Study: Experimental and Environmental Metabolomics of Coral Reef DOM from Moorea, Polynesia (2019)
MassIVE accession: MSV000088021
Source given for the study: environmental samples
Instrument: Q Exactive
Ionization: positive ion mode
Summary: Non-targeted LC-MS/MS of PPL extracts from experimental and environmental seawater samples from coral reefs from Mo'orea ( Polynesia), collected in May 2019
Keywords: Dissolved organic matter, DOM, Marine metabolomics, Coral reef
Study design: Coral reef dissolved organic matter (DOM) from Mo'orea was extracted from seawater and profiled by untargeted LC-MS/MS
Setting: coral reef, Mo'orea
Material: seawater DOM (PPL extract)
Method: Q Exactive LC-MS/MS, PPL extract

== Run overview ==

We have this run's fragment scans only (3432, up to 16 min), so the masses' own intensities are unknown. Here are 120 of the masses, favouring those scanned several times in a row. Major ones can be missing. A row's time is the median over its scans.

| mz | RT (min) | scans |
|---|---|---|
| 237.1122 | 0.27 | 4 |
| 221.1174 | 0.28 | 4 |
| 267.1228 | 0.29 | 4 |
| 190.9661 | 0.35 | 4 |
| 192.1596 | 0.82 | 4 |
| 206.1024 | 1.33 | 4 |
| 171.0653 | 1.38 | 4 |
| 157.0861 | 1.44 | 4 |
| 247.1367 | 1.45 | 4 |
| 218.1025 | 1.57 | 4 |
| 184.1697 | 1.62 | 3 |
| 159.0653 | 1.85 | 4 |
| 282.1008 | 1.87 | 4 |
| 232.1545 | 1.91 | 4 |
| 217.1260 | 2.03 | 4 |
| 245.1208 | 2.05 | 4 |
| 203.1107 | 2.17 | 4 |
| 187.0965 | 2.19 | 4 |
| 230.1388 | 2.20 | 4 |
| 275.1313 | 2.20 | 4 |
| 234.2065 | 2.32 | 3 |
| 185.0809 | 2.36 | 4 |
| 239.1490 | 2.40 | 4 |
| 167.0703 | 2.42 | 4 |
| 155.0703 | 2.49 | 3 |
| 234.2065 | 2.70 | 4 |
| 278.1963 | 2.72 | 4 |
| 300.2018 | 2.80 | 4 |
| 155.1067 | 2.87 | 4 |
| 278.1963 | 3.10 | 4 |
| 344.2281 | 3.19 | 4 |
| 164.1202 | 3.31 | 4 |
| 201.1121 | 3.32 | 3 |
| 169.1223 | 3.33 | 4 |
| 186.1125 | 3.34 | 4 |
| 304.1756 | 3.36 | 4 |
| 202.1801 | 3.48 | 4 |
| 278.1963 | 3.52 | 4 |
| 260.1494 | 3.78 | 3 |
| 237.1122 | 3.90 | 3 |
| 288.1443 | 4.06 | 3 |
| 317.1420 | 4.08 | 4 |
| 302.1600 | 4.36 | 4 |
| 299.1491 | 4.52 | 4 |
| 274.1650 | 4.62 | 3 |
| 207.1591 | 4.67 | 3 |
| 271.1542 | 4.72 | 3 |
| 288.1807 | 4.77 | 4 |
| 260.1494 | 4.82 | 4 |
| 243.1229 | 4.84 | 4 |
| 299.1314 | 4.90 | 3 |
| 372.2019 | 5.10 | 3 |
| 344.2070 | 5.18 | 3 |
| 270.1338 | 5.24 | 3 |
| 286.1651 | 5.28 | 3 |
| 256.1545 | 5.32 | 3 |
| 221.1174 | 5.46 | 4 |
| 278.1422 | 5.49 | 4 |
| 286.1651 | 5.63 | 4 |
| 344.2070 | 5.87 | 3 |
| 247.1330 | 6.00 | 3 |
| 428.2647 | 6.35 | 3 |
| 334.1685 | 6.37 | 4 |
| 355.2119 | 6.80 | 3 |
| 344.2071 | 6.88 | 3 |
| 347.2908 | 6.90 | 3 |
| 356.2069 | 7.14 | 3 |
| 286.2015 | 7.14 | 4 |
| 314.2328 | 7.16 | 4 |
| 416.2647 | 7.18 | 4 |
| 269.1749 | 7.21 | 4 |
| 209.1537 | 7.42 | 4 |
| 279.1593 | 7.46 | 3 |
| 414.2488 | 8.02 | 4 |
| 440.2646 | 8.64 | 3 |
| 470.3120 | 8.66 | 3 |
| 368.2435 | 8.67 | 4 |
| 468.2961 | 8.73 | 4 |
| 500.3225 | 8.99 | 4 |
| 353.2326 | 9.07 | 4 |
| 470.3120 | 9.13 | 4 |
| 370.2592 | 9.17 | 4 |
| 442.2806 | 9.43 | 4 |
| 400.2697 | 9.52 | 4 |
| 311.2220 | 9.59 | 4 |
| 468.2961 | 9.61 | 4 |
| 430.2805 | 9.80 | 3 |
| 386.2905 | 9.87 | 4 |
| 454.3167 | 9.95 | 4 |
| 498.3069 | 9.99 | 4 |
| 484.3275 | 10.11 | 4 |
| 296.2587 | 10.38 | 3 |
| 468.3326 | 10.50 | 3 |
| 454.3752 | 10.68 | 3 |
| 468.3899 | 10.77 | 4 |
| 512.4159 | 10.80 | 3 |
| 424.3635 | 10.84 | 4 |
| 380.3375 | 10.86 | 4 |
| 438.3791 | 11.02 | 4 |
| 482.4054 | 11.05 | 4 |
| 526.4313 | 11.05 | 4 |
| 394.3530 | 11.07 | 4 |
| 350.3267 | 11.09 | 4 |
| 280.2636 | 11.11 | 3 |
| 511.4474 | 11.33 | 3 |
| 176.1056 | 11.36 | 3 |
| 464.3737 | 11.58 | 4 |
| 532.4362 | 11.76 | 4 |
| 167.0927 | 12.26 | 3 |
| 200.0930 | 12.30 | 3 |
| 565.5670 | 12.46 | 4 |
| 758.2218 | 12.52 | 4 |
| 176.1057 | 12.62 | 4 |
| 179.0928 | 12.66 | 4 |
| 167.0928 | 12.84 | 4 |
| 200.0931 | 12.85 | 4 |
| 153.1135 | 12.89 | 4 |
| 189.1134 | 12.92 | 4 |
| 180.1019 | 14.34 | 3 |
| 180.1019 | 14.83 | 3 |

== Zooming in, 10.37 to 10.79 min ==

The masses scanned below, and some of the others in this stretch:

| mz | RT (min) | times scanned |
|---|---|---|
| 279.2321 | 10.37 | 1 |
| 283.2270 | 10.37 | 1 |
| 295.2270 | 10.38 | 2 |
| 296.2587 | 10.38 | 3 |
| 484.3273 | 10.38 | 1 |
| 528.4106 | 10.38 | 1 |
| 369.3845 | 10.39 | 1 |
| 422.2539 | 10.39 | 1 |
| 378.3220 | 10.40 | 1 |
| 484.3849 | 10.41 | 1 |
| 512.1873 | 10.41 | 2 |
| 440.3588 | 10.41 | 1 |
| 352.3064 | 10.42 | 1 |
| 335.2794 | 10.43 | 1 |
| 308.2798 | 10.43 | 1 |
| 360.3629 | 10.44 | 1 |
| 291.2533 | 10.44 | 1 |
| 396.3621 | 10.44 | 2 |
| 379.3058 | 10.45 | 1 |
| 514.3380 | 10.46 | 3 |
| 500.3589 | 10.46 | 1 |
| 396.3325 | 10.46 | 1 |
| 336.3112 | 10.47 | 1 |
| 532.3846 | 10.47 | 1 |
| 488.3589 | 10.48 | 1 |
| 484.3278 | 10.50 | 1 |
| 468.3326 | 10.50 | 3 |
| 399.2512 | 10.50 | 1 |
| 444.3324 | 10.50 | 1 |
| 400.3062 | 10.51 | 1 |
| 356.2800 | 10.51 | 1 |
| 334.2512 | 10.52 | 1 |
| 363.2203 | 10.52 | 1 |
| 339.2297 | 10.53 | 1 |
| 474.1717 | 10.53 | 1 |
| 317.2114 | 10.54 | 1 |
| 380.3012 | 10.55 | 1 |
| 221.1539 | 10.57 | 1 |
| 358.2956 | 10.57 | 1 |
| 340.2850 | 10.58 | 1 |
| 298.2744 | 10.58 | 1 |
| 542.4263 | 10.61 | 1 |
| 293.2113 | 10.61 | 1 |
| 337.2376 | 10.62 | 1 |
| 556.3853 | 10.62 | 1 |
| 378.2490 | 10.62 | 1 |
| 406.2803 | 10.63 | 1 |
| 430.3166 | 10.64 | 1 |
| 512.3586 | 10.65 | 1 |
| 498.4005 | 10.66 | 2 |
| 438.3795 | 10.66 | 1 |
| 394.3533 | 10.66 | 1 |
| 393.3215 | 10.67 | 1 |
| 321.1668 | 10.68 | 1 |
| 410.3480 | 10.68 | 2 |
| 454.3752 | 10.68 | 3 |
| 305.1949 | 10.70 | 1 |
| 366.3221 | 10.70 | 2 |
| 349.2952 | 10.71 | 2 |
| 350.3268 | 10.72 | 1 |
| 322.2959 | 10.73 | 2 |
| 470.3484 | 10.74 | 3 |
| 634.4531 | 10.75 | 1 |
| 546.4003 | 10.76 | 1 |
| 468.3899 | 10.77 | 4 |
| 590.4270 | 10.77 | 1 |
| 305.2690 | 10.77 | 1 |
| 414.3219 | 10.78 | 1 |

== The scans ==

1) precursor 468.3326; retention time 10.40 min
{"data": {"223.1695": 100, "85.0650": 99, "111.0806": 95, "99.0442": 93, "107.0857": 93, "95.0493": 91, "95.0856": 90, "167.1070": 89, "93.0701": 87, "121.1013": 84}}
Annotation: Tentative composition C26H46NO6+.
Assigned peaks:
- 223.1695 C14H23O2+
- 111.0806 C7H11O+
- 107.0857 C8H11+
- 99.0442 C5H7O2+
- 95.0856 C7H11+
- 95.0493 C6H7O+
- 93.0701 C7H9+
- 85.0650 C5H9O+

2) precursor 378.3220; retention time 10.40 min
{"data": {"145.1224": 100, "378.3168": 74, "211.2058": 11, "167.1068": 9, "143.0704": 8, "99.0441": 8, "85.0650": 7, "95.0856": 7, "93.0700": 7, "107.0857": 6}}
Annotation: Formula candidates: C20H44NO5+ 0.77. If C20H44NO5+: assigned product ions: 145.1224 C8H17O2+, 143.0704 C7H11O3+, 107.0857 C8H11+, 99.0441 C5H7O2+, 95.0856 C7H11+, 93.0700 C7H9+, 85.0650 C5H9O+.

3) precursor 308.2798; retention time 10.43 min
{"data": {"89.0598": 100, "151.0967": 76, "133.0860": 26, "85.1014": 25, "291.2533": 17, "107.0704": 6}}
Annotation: [M+NH4]+ of C16H34O4; a weak lead is 2-[2-(2-decoxyethoxy)ethoxy]ethanol, CCCCCCCCCCOCCOCCOCCO or something close to it. Class: Organooxygen compounds.
Assigned peaks:
- 291.2533 C16H35O4+ (NH3 lost)
- 151.0967 C6H15O4+
- 107.0704 C4H11O3+
- 85.1014 C6H13+

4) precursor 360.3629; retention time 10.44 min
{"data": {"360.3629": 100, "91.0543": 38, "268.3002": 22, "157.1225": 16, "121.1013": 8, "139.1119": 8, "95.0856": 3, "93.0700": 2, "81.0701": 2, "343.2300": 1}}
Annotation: Likely Cetalkonium, CCCCCCCCCCCCCCCC[N+](C)(C)Cc1ccccc1 or a close isomer (C25H46N, [M]+). Class: Benzene and substituted derivatives.
Chance of each structure for C25H46N [M]+:
- Cetalkonium, CCCCCCCCCCCCCCCC[N+](C)(C)Cc1ccccc1, p=13%
- none of these, p=87%
Assigned peaks:
- 360.3629 C25H46N+ precursor
- 268.3002 C18H38N+ (C7H8 lost)
- 95.0856 C7H11+
- 93.0700 C7H9+
- 91.0543 C7H7+
- 81.0701 C6H9+

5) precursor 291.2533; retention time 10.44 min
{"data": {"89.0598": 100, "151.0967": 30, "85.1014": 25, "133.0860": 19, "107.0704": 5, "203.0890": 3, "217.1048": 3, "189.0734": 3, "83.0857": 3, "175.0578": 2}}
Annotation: Comes out with scan 3, and the two masses fit one molecule, C16H34O4, as [M+NH4]+ there and [M+H]+ here. [M+H]+ of C16H34O4; a weak lead is 2-[2-(2-decoxyethoxy)ethoxy]ethanol, CCCCCCCCCCOCCOCCOCCO or something close to it. Class: Organooxygen compounds.
Assigned peaks:
- 151.0967 C6H15O4+
- 107.0704 C4H11O3+
- 85.1014 C6H13+

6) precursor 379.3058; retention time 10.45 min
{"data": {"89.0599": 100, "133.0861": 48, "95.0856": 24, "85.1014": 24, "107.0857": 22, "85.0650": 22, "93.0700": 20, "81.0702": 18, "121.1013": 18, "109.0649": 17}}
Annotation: Likely formula C20H42O6 ([M+H]+, ion C20H43O6+). This scan alone may not settle the call.
Assigned peaks:
- 109.0649 C7H9O+
- 107.0857 C8H11+
- 95.0856 C7H11+
- 93.0700 C7H9+
- 89.0599 C4H9O2+
- 85.1014 C6H13+
- 85.0650 C5H9O+
- 81.0702 C6H9+

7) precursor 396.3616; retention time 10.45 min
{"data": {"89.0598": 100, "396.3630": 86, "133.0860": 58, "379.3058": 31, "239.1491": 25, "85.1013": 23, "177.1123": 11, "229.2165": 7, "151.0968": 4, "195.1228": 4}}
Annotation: Fragments with one fitting formula: 89.0598 C4H9O2+, 85.1013 C6H13+.

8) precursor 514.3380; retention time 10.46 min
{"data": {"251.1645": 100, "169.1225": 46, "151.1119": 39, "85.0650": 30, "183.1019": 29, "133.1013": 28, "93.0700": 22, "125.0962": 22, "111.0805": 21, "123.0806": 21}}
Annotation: Likely formula C27H44O8 ([M+NH4]+, ion C27H48NO8+).
Assigned peaks:
- 251.1645 C15H23O3+
- 183.1019 C10H15O3+
- 169.1225 C10H17O2+
- 151.1119 C10H15O+
- 111.0805 C7H11O+
- 93.0700 C7H9+
- 85.0650 C5H9O+

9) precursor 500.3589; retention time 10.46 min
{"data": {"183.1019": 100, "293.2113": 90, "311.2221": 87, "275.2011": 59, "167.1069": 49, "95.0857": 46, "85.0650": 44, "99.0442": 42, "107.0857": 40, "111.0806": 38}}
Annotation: Likely formula C27H46O7 ([M+NH4]+, ion C27H50NO7+).
Assigned peaks:
- 311.2221 C18H31O4+
- 293.2113 C18H29O3+
- 183.1019 C10H15O3+
- 111.0806 C7H11O+
- 107.0857 C8H11+
- 99.0442 C5H7O2+
- 95.0857 C7H11+
- 85.0650 C5H9O+

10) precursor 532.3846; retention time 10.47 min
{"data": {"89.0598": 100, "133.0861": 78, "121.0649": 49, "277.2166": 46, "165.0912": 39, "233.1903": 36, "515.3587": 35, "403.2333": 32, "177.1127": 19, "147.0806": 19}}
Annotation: [M+NH4]+ of C28H50O8, probably CC(C)(C)CC(C)(C)c1ccc(OCCOCCOCCOCCOCCOCCOCCO)cc1. Class: Benzene and substituted derivatives.
Chance of each structure for C28H50O8 [M+NH4]+:
- CC(C)(C)CC(C)(C)c1ccc(OCCOCCOCCOCCOCCOCCOCCO)cc1, p=72%
- none of these, p=28%
Assigned peaks:
- 515.3587 C28H51O8+ (NH3 lost)
- 403.2333 C20H35O8+ (piece *c1ccc(OCCOCCOCCOCCOCCOCCOCCO)cc1)
- 277.2166 C18H29O2+ (piece *CCOCCOc1ccc(C(C)(C)CC(C)(C)C)cc1)
- 233.1903 C16H25O+ (piece *CCOc1ccc(C(C)(C)CC(C)(C)C)cc1)
- 147.0806 C10H11O+

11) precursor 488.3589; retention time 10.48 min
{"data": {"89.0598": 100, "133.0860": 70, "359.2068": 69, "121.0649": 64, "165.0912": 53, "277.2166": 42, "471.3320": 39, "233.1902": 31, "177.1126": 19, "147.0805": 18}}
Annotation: Tentatively CC(C)(C)CC(C)(C)c1ccc(OCCOCCOCCOCCOCCOCCO)cc1 (C26H46O7, [M+NH4]+). Class: Benzene and substituted derivatives.
Chance of each structure for C26H46O7 [M+NH4]+:
- CC(C)(C)CC(C)(C)c1ccc(OCCOCCOCCOCCOCCOCCO)cc1, p=52%
- none of these, p=48%
Assigned peaks:
- 471.3320 C26H47O7+ (NH3 lost)
- 359.2068 C18H31O7+
- 233.1902 C16H25O+
- 147.0805 C10H11O+

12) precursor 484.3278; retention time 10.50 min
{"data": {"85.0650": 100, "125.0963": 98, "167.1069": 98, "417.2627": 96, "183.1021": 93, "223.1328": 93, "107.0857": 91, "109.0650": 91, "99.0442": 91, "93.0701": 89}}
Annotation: Likely formula C26H42O7 ([M+NH4]+, ion C26H46NO7+).
Assigned peaks:
- 417.2627 C25H37O5+
- 223.1328 C13H19O3+
- 183.1021 C10H15O3+
- 109.0650 C7H9O+
- 107.0857 C8H11+
- 99.0442 C5H7O2+
- 93.0701 C7H9+
- 85.0650 C5H9O+

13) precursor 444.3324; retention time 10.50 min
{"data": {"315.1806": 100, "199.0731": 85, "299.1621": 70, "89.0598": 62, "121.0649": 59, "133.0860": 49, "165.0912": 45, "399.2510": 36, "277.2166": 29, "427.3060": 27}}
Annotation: [M+NH4]+ of C24H42O6; a weak lead is CC(C)(C)CC(C)(C)c1ccc(OCCOCCOCCOCCOCCO)cc1 or something close to it. Class: Benzene and substituted derivatives.
Chance of each structure for C24H42O6 [M+NH4]+:
- CC(C)(C)CC(C)(C)c1ccc(OCCOCCOCCOCCOCCO)cc1, p=35%
- none of these, p=65%
Assigned peaks:
- 427.3060 C24H43O6+ (NH3 lost)
- 315.1806 C16H27O6+

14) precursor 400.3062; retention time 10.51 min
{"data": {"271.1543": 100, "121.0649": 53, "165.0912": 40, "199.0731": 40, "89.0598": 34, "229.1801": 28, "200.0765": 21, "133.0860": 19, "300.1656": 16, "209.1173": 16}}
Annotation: [M+NH4]+ of C22H38O5; a weak lead is Triton X-45(n=4), CC(C)(C)CC(C)(C)c1ccc(OCCOCCOCCOCCO)cc1 or something close to it.
Chance of each structure for C22H38O5 [M+NH4]+:
- Triton X-45(n=4), CC(C)(C)CC(C)(C)c1ccc(OCCOCCOCCOCCO)cc1, p=35%
- none of these, p=65%
Assigned peaks:
- 271.1543 C14H23O5+
- 229.1801 C13H25O3+
- 209.1173 C12H17O3+

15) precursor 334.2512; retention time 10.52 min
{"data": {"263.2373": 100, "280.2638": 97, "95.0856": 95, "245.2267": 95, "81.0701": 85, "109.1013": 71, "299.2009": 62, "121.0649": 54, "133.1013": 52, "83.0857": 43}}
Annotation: Fragments with one fitting formula: 109.1013 C8H13+, 95.0856 C7H11+, 83.0857 C6H11+, 81.0701 C6H9+.

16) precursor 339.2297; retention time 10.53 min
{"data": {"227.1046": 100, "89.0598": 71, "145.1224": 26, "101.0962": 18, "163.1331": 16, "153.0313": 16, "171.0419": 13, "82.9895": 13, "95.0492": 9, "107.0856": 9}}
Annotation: Tentative composition C16H36O5P+. Class: Organooxygen compounds.
Assigned peaks:
- 227.1046 C8H20O5P+
- 171.0419 C4H12O5P+
- 153.0313 C4H10O4P+
- 145.1224 C8H17O2+
- 107.0856 C8H11+
- 101.0962 C6H13O+
- 95.0492 C6H7O+
- 89.0598 C4H9O2+
- 82.9895 H4O3P+

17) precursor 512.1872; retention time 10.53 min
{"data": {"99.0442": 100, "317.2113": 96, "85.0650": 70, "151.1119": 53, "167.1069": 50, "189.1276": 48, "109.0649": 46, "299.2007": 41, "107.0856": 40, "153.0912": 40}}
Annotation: Fragments with one fitting formula: 151.1119 C10H15O+, 109.0649 C7H9O+, 107.0856 C8H11+, 99.0442 C5H7O2+, 85.0650 C5H9O+.

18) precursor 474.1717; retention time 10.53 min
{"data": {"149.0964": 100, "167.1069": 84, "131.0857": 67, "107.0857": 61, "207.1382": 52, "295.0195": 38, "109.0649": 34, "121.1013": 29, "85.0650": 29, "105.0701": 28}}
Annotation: Formula candidates: C19H28N3O11+ 0.52. The first would be C19H27N3O11 as [M+H]+. If C19H28N3O11+: fragment formulas: 207.1382 C13H19O2+, 131.0857 C10H11+, 109.0649 C7H9O+, 107.0857 C8H11+, 105.0701 C8H9+, 85.0650 C5H9O+.

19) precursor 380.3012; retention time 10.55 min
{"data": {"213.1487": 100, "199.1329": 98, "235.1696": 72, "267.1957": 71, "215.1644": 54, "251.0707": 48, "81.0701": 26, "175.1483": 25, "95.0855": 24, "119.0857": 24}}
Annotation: Likely formula C19H38O6 ([M+NH4]+, ion C19H42NO6+). This scan alone may not settle the call.
Assigned peaks:
- 267.1957 C16H27O3+
- 199.1329 C11H19O3+
- 175.1483 C13H19+
- 119.0857 C9H11+
- 95.0855 C7H11+
- 81.0701 C6H9+

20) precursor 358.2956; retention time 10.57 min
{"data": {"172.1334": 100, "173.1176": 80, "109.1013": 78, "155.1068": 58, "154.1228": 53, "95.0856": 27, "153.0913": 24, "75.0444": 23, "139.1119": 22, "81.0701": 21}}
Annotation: Ion formula C20H40NO4+; adduct and structure open.
Assigned peaks:
- 173.1176 C9H17O3+
- 172.1334 C9H18NO2+
- 155.1068 C9H15O2+
- 154.1228 C9H16NO+
- 139.1119 C9H15O+
- 109.1013 C8H13+
- 95.0856 C7H11+
- 81.0701 C6H9+
- 75.0444 C3H7O2+

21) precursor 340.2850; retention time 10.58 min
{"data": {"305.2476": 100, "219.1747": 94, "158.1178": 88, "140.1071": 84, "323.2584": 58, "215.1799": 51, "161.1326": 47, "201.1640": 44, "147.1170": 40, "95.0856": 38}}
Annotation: Ion formula C20H38NO3+; adduct and structure open.
Assigned peaks:
- 323.2584 C20H35O3+ (NH3 lost)
- 305.2476 C20H33O2+ (H2O + NH3 lost)
- 161.1326 C12H17+
- 158.1178 C8H16NO2+
- 147.1170 C11H15+
- 95.0856 C7H11+

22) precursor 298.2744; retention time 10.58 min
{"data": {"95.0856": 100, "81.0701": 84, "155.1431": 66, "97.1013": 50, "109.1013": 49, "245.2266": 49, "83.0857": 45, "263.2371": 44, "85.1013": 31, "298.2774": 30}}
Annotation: Ion formula C18H36NO2+; adduct and structure open. Class: Fatty Acyls.
Assigned peaks:
- 298.2774 C18H36NO2+ precursor
- 263.2371 C18H31O+ (H2O + NH3 lost)
- 245.2266 C18H29+ (2 H2O + NH3 lost)
- 155.1431 C10H19O+
- 109.1013 C8H13+
- 97.1013 C7H13+
- 95.0856 C7H11+
- 85.1013 C6H13+
- 83.0857 C6H11+
- 81.0701 C6H9+

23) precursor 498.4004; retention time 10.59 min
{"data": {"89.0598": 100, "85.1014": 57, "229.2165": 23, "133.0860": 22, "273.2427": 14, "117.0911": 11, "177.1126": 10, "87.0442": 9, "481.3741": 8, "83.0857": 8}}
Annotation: [M+NH4]+ of C25H52O8; a weak lead is CCCCCCCCCCCOCCOCCOCCOCCOCCOCCOCCO or something close to it. Class: Organooxygen compounds.
Assigned peaks:
- 481.3741 C25H53O8+ (NH3 lost)
- 273.2427 C16H33O3+
- 229.2165 C14H29O2+
- 177.1126 C8H17O4+
- 117.0911 C6H13O2+
- 89.0598 C4H9O2+
- 87.0442 C4H7O2+
- 85.1014 C6H13+
- 83.0857 C6H11+

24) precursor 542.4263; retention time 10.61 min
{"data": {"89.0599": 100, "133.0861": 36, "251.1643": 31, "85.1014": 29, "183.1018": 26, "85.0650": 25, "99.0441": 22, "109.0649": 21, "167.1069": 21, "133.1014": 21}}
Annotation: Likely formula C27H56O9 ([M+NH4]+, ion C27H60NO9+). Class: Organooxygen compounds. This scan alone may not settle the call.
Chance of each structure for C27H56O9 [M+NH4]+:
- CCCCCCCCCCCOCCOCCOCCOCCOCCOCCOCCOCCO, p=46%
- none of these, p=54%
Assigned peaks:
- 251.1643 C15H23O3+
- 183.1018 C10H15O3+
- 109.0649 C7H9O+
- 99.0441 C5H7O2+
- 89.0599 C4H9O2+
- 85.1014 C6H13+
- 85.0650 C5H9O+

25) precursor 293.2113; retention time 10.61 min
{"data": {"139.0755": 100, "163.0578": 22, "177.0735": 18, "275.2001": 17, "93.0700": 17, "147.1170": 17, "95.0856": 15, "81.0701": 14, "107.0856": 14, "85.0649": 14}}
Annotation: Likely formula C18H28O3 ([M+H]+, ion C18H29O3+).
Assigned peaks:
- 275.2001 C18H27O2+ (H2O lost)
- 147.1170 C11H15+
- 107.0856 C8H11+
- 95.0856 C7H11+
- 93.0700 C7H9+
- 85.0649 C5H9O+
- 81.0701 C6H9+

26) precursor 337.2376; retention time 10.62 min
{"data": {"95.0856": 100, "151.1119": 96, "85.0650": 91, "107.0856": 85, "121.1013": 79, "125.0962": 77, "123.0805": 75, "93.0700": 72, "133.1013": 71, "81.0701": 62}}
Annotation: Ion formula C20H33O4+; adduct and structure open.
Assigned peaks:
- 151.1119 C10H15O+
- 107.0856 C8H11+
- 95.0856 C7H11+
- 93.0700 C7H9+
- 85.0650 C5H9O+
- 81.0701 C6H9+

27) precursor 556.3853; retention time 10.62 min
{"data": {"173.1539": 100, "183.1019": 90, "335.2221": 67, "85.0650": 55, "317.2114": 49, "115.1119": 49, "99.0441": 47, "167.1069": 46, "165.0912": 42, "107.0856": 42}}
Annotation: Tentative composition C30H54NO8+.
Assigned peaks:
- 335.2221 C20H31O4+
- 183.1019 C10H15O3+
- 173.1539 C10H21O2+
- 115.1119 C7H15O+
- 107.0856 C8H11+
- 99.0441 C5H7O2+
- 85.0650 C5H9O+

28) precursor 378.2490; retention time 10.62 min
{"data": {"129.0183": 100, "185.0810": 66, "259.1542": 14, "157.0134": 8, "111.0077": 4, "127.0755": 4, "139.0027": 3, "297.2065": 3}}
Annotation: C18H32O7, seen as [M+NH4]+. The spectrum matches Tributyl citrate, CCCCOC(=O)CC(O)(CC(=O)OCCCC)C(=O)OCCCC (MSI level 2). Compound class: Organic acids and derivatives / Carboxylic acids and derivatives.
Assigned peaks:
- 259.1542 C13H23O5+
- 185.0810 C9H13O4+
- 157.0134 C6H5O5+
- 129.0183 C5H5O4+
- 111.0077 C5H3O3+

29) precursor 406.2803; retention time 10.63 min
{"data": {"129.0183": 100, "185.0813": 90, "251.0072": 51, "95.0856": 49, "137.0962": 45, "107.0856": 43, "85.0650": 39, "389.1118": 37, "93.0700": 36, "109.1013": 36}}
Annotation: Likely formula C20H36O7 ([M+NH4]+, ion C20H40NO7+).
Assigned peaks:
- 185.0813 C9H13O4+
- 129.0183 C5H5O4+
- 109.1013 C8H13+
- 107.0856 C8H11+
- 95.0856 C7H11+
- 93.0700 C7H9+
- 85.0650 C5H9O+

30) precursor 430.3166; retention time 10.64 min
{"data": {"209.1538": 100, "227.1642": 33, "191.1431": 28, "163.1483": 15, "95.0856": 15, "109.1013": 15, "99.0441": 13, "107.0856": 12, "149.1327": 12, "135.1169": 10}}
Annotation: Likely formula C23H40O6 ([M+NH4]+, ion C23H44NO6+).
Assigned peaks:
- 227.1642 C13H23O3+
- 209.1538 C13H21O2+
- 191.1431 C13H19O+
- 163.1483 C12H19+
- 149.1327 C11H17+
- 135.1169 C10H15+
- 109.1013 C8H13+
- 107.0856 C8H11+
- 99.0441 C5H7O2+
- 95.0856 C7H11+

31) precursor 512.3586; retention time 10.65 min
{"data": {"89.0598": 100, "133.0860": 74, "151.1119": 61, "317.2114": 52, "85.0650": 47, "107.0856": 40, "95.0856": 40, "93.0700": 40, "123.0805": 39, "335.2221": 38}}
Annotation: Likely formula C28H46O7 ([M+NH4]+, ion C28H50NO7+).
Assigned peaks:
- 335.2221 C20H31O4+
- 151.1119 C10H15O+
- 107.0856 C8H11+
- 95.0856 C7H11+
- 93.0700 C7H9+
- 85.0650 C5H9O+

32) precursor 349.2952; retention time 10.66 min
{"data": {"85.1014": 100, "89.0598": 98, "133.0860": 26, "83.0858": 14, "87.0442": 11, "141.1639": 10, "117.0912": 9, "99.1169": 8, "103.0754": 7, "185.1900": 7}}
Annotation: Ion formula C19H41O5+; adduct and structure open. Class: Organooxygen compounds. May be an in-source fragment.
Assigned peaks:
- 185.1900 C12H25O+
- 141.1639 C10H21+
- 117.0912 C6H13O2+
- 103.0754 C5H11O2+
- 99.1169 C7H15+
- 87.0442 C4H7O2+
- 85.1014 C6H13+
- 83.0858 C6H11+

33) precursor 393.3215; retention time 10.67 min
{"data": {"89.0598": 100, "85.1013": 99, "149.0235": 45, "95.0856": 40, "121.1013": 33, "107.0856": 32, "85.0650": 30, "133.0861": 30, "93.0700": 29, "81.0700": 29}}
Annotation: Likely formula C21H44O6 ([M+H]+, ion C21H45O6+). Class: Organooxygen compounds.
Assigned peaks:
- 107.0856 C8H11+
- 95.0856 C7H11+
- 93.0700 C7H9+
- 85.1013 C6H13+
- 85.0650 C5H9O+
- 81.0700 C6H9+

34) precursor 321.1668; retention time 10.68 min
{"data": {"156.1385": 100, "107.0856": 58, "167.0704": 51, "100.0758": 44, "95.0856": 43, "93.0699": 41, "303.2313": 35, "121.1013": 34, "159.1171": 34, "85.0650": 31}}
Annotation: Tentative composition C16H26NaO5+. Another ion of the same compound would help confirm this.
Assigned peaks:
- 167.0704 C9H11O3+
- 159.1171 C12H15+
- 107.0856 C8H11+
- 95.0856 C7H11+
- 93.0699 C7H9+
- 85.0650 C5H9O+

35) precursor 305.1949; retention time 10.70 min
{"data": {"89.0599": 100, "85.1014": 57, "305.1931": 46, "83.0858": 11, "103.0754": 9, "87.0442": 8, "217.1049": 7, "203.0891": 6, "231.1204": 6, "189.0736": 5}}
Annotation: Fragments with one fitting formula: 103.0754 C5H11O2+, 89.0599 C4H9O2+, 87.0442 C4H7O2+, 85.1014 C6H13+, 83.0858 C6H11+.

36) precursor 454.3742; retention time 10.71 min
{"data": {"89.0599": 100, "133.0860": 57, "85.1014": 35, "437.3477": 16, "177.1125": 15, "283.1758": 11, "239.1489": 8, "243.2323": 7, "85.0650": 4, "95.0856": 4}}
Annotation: [M+NH4]+ of C23H48O7; a weak lead is CCCCCCCCCCCOCCOCCOCCOCCOCCOCCO or something close to it. Class: Organooxygen compounds.
Assigned peaks:
- 437.3477 C23H49O7+ (NH3 lost)
- 283.1758 C12H27O7+
- 243.2323 C15H31O2+
- 239.1489 C10H23O6+
- 177.1125 C8H17O4+
- 95.0856 C7H11+
- 89.0599 C4H9O2+
- 85.1014 C6H13+
- 85.0650 C5H9O+

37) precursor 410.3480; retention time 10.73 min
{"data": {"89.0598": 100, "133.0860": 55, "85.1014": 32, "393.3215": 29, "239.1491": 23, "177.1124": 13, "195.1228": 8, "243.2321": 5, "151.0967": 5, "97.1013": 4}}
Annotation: Elutes with scan 33, and the two masses fit one molecule, C21H44O6, as [M+H]+ there and [M+NH4]+ here. [M+NH4]+ of C21H44O6; a weak lead is 2-[2-[2-[2-(2-undecoxyethoxy)ethoxy]ethoxy]ethoxy]ethanol, CCCCCCCCCCCOCCOCCOCCOCCOCCO or something close to it. Class: Organooxygen compounds.
Assigned peaks:
- 393.3215 C21H45O6+ (NH3 lost)
- 239.1491 C10H23O6+
- 195.1228 C8H19O5+
- 151.0967 C6H15O4+
- 85.1014 C6H13+

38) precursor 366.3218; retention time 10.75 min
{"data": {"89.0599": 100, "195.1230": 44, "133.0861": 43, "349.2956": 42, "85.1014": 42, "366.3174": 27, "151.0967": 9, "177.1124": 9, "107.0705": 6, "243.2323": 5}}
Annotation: Likely formula C19H40O5 ([M+NH4]+, ion C19H44NO5+). Class: Organooxygen compounds.
Chance of each structure for C19H40O5 [M+NH4]+:
- 2-[2-[2-(2-undecoxyethoxy)ethoxy]ethoxy]ethanol, CCCCCCCCCCCOCCOCCOCCOCCO, p=49%
- none of these, p=51%
Assigned peaks:
- 366.3174 C19H44NO5+ precursor
- 349.2956 C19H41O5+ (NH3 lost)
- 195.1230 C8H19O5+
- 151.0967 C6H15O4+
- 107.0705 C4H11O3+
- 85.1014 C6H13+

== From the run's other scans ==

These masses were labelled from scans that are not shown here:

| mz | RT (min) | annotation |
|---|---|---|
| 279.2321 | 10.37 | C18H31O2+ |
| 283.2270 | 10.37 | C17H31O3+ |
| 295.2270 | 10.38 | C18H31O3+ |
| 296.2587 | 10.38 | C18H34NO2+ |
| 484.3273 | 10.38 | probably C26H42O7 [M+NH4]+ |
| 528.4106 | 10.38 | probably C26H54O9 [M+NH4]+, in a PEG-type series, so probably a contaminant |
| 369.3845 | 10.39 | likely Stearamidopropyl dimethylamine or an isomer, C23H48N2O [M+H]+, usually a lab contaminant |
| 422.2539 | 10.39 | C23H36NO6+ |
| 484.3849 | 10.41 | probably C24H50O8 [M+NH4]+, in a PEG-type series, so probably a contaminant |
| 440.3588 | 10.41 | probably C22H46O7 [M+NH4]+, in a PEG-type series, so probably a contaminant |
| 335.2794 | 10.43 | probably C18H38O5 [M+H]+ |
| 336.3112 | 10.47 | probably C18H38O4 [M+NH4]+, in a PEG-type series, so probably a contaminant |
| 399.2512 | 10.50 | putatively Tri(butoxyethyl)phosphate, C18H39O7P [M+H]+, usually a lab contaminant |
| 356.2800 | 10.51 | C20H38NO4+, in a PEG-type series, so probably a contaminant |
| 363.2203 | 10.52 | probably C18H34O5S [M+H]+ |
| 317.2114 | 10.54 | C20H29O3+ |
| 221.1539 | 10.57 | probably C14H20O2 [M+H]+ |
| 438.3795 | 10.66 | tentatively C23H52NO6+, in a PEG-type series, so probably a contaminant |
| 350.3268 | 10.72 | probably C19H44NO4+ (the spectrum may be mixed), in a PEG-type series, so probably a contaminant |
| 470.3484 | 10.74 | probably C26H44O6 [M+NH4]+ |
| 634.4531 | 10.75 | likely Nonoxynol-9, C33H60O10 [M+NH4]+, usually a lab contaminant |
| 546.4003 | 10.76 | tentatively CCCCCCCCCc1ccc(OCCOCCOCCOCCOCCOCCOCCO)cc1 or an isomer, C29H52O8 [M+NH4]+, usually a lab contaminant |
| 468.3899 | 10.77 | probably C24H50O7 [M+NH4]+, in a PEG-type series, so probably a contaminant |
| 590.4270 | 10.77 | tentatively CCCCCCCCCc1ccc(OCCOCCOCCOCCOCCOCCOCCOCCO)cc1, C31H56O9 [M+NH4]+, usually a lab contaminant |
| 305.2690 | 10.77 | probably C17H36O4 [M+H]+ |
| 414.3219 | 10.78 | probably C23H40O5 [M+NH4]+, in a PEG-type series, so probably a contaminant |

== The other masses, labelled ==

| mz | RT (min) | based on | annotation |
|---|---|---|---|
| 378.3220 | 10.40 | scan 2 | no label |
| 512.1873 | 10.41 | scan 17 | no label |
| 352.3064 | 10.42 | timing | probably [M+NH4]+ of the molecule that gives 335.2794 (C18H38O5) |
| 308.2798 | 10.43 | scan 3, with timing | probably [M+NH4]+ of the molecule that gives 291.2533 (tentatively 2-[2-(2-decoxyethoxy)ethoxy]ethanol or an isomer), usually a lab contaminant |
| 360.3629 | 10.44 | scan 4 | likely Cetalkonium or an isomer, C25H46N [M]+, usually a lab contaminant |
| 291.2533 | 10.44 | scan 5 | tentatively 2-[2-(2-decoxyethoxy)ethoxy]ethanol or an isomer, C16H34O4 [M+H]+, usually a lab contaminant |
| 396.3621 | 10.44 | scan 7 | no label |
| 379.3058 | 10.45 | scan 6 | probably C20H42O6 [M+H]+ |
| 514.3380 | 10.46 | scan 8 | probably C27H44O8 [M+NH4]+ |
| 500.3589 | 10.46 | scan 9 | probably C27H46O7 [M+NH4]+ |
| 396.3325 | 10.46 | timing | probably [M+NH4]+ of the molecule that gives 379.3058 (C20H42O6) |
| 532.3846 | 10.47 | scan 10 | likely CC(C)(C)CC(C)(C)c1ccc(OCCOCCOCCOCCOCCOCCOCCO)cc1, C28H50O8 [M+NH4]+, usually a lab contaminant |
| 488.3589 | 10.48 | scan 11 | tentatively CC(C)(C)CC(C)(C)c1ccc(OCCOCCOCCOCCOCCOCCO)cc1, C26H46O7 [M+NH4]+, usually a lab contaminant |
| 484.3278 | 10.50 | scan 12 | probably C26H42O7 [M+NH4]+ |
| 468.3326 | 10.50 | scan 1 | tentatively C26H46NO6+ |
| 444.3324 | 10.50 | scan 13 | tentatively CC(C)(C)CC(C)(C)c1ccc(OCCOCCOCCOCCOCCO)cc1 or an isomer, C24H42O6 [M+NH4]+, usually a lab contaminant |
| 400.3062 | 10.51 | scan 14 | tentatively Triton X-45(n=4) or an isomer, C22H38O5 [M+NH4]+, usually a lab contaminant |
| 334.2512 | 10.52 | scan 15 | no label |
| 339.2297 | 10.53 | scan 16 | tentatively C16H36O5P+ |
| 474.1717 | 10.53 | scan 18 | no label |
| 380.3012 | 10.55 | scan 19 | probably C19H38O6 [M+NH4]+ |
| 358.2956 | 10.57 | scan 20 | C20H40NO4+ |
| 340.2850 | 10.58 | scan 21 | C20H38NO3+ |
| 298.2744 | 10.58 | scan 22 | C18H36NO2+ |
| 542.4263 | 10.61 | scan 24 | probably C27H56O9 [M+NH4]+, in a PEG-type series, so probably a contaminant |
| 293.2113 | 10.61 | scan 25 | probably C18H28O3 [M+H]+ |
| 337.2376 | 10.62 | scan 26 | C20H33O4+ |
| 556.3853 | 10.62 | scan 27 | tentatively C30H54NO8+ |
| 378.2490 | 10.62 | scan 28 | putatively Tributyl citrate, C18H32O7 [M+NH4]+, usually a lab contaminant |
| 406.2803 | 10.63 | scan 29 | probably C20H36O7 [M+NH4]+ |
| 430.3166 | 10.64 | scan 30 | probably C23H40O6 [M+NH4]+ |
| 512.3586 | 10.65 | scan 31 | probably C28H46O7 [M+NH4]+ |
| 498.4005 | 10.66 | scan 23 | tentatively CCCCCCCCCCCOCCOCCOCCOCCOCCOCCOCCO or an isomer, C25H52O8 [M+NH4]+, usually a lab contaminant |
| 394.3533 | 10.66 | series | likely a PEG-type polymer or detergent, in a series 44.026 Da apart in neutral mass |
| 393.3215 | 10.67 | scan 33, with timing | probably [M+H]+ of the molecule that gives 410.3480 (C21H44O6), usually a lab contaminant |
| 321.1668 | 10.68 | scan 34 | tentatively C16H26NaO5+ |
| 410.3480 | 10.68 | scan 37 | tentatively 2-[2-[2-[2-(2-undecoxyethoxy)ethoxy]ethoxy]ethoxy]ethanol or an isomer, C21H44O6 [M+NH4]+, usually a lab contaminant |
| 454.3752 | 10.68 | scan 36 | tentatively CCCCCCCCCCCOCCOCCOCCOCCOCCOCCO or an isomer, C23H48O7 [M+NH4]+, usually a lab contaminant |
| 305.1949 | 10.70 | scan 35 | no label |
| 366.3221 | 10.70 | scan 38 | probably C19H40O5 [M+NH4]+, in a PEG-type series, so probably a contaminant |
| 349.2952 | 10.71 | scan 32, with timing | probably [M+H]+ of the molecule that gives 366.3221 (C19H40O5), in a PEG-type series, so probably a contaminant |
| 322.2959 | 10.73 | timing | probably [M+NH4]+ of the molecule that gives 305.2690 (C17H36O4) |

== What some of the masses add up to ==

- At 10.43 min, 2 masses probably come from one molecule, C18H38O5: 335.2794 [M+H]+ and 352.3064 [M+NH4]+.
- At 10.44 min, 2 masses probably come from one molecule, tentatively 2-[2-(2-decoxyethoxy)ethoxy]ethanol or an isomer (C16H34O4), usually a lab contaminant: 291.2533 [M+H]+ and 308.2798 [M+NH4]+.
- At 10.45 min, 2 masses probably come from one molecule, C20H42O6: 379.3058 [M+H]+ and 396.3325 [M+NH4]+.
- At 10.68 min, 2 masses probably come from one molecule, tentatively 2-[2-[2-[2-(2-undecoxyethoxy)ethoxy]ethoxy]ethoxy]ethanol or an isomer (C21H44O6), usually a lab contaminant: 410.3480 [M+NH4]+ and 393.3215 [M+H]+.
- At 10.70 min, 2 masses probably come from one molecule, C19H40O5, in a PEG-type series, so probably a contaminant: 366.3221 [M+NH4]+ and 349.2952 [M+H]+.
- At 10.77 min, 2 masses probably come from one molecule, C17H36O4: 305.2690 [M+H]+ and 322.2959 [M+NH4]+.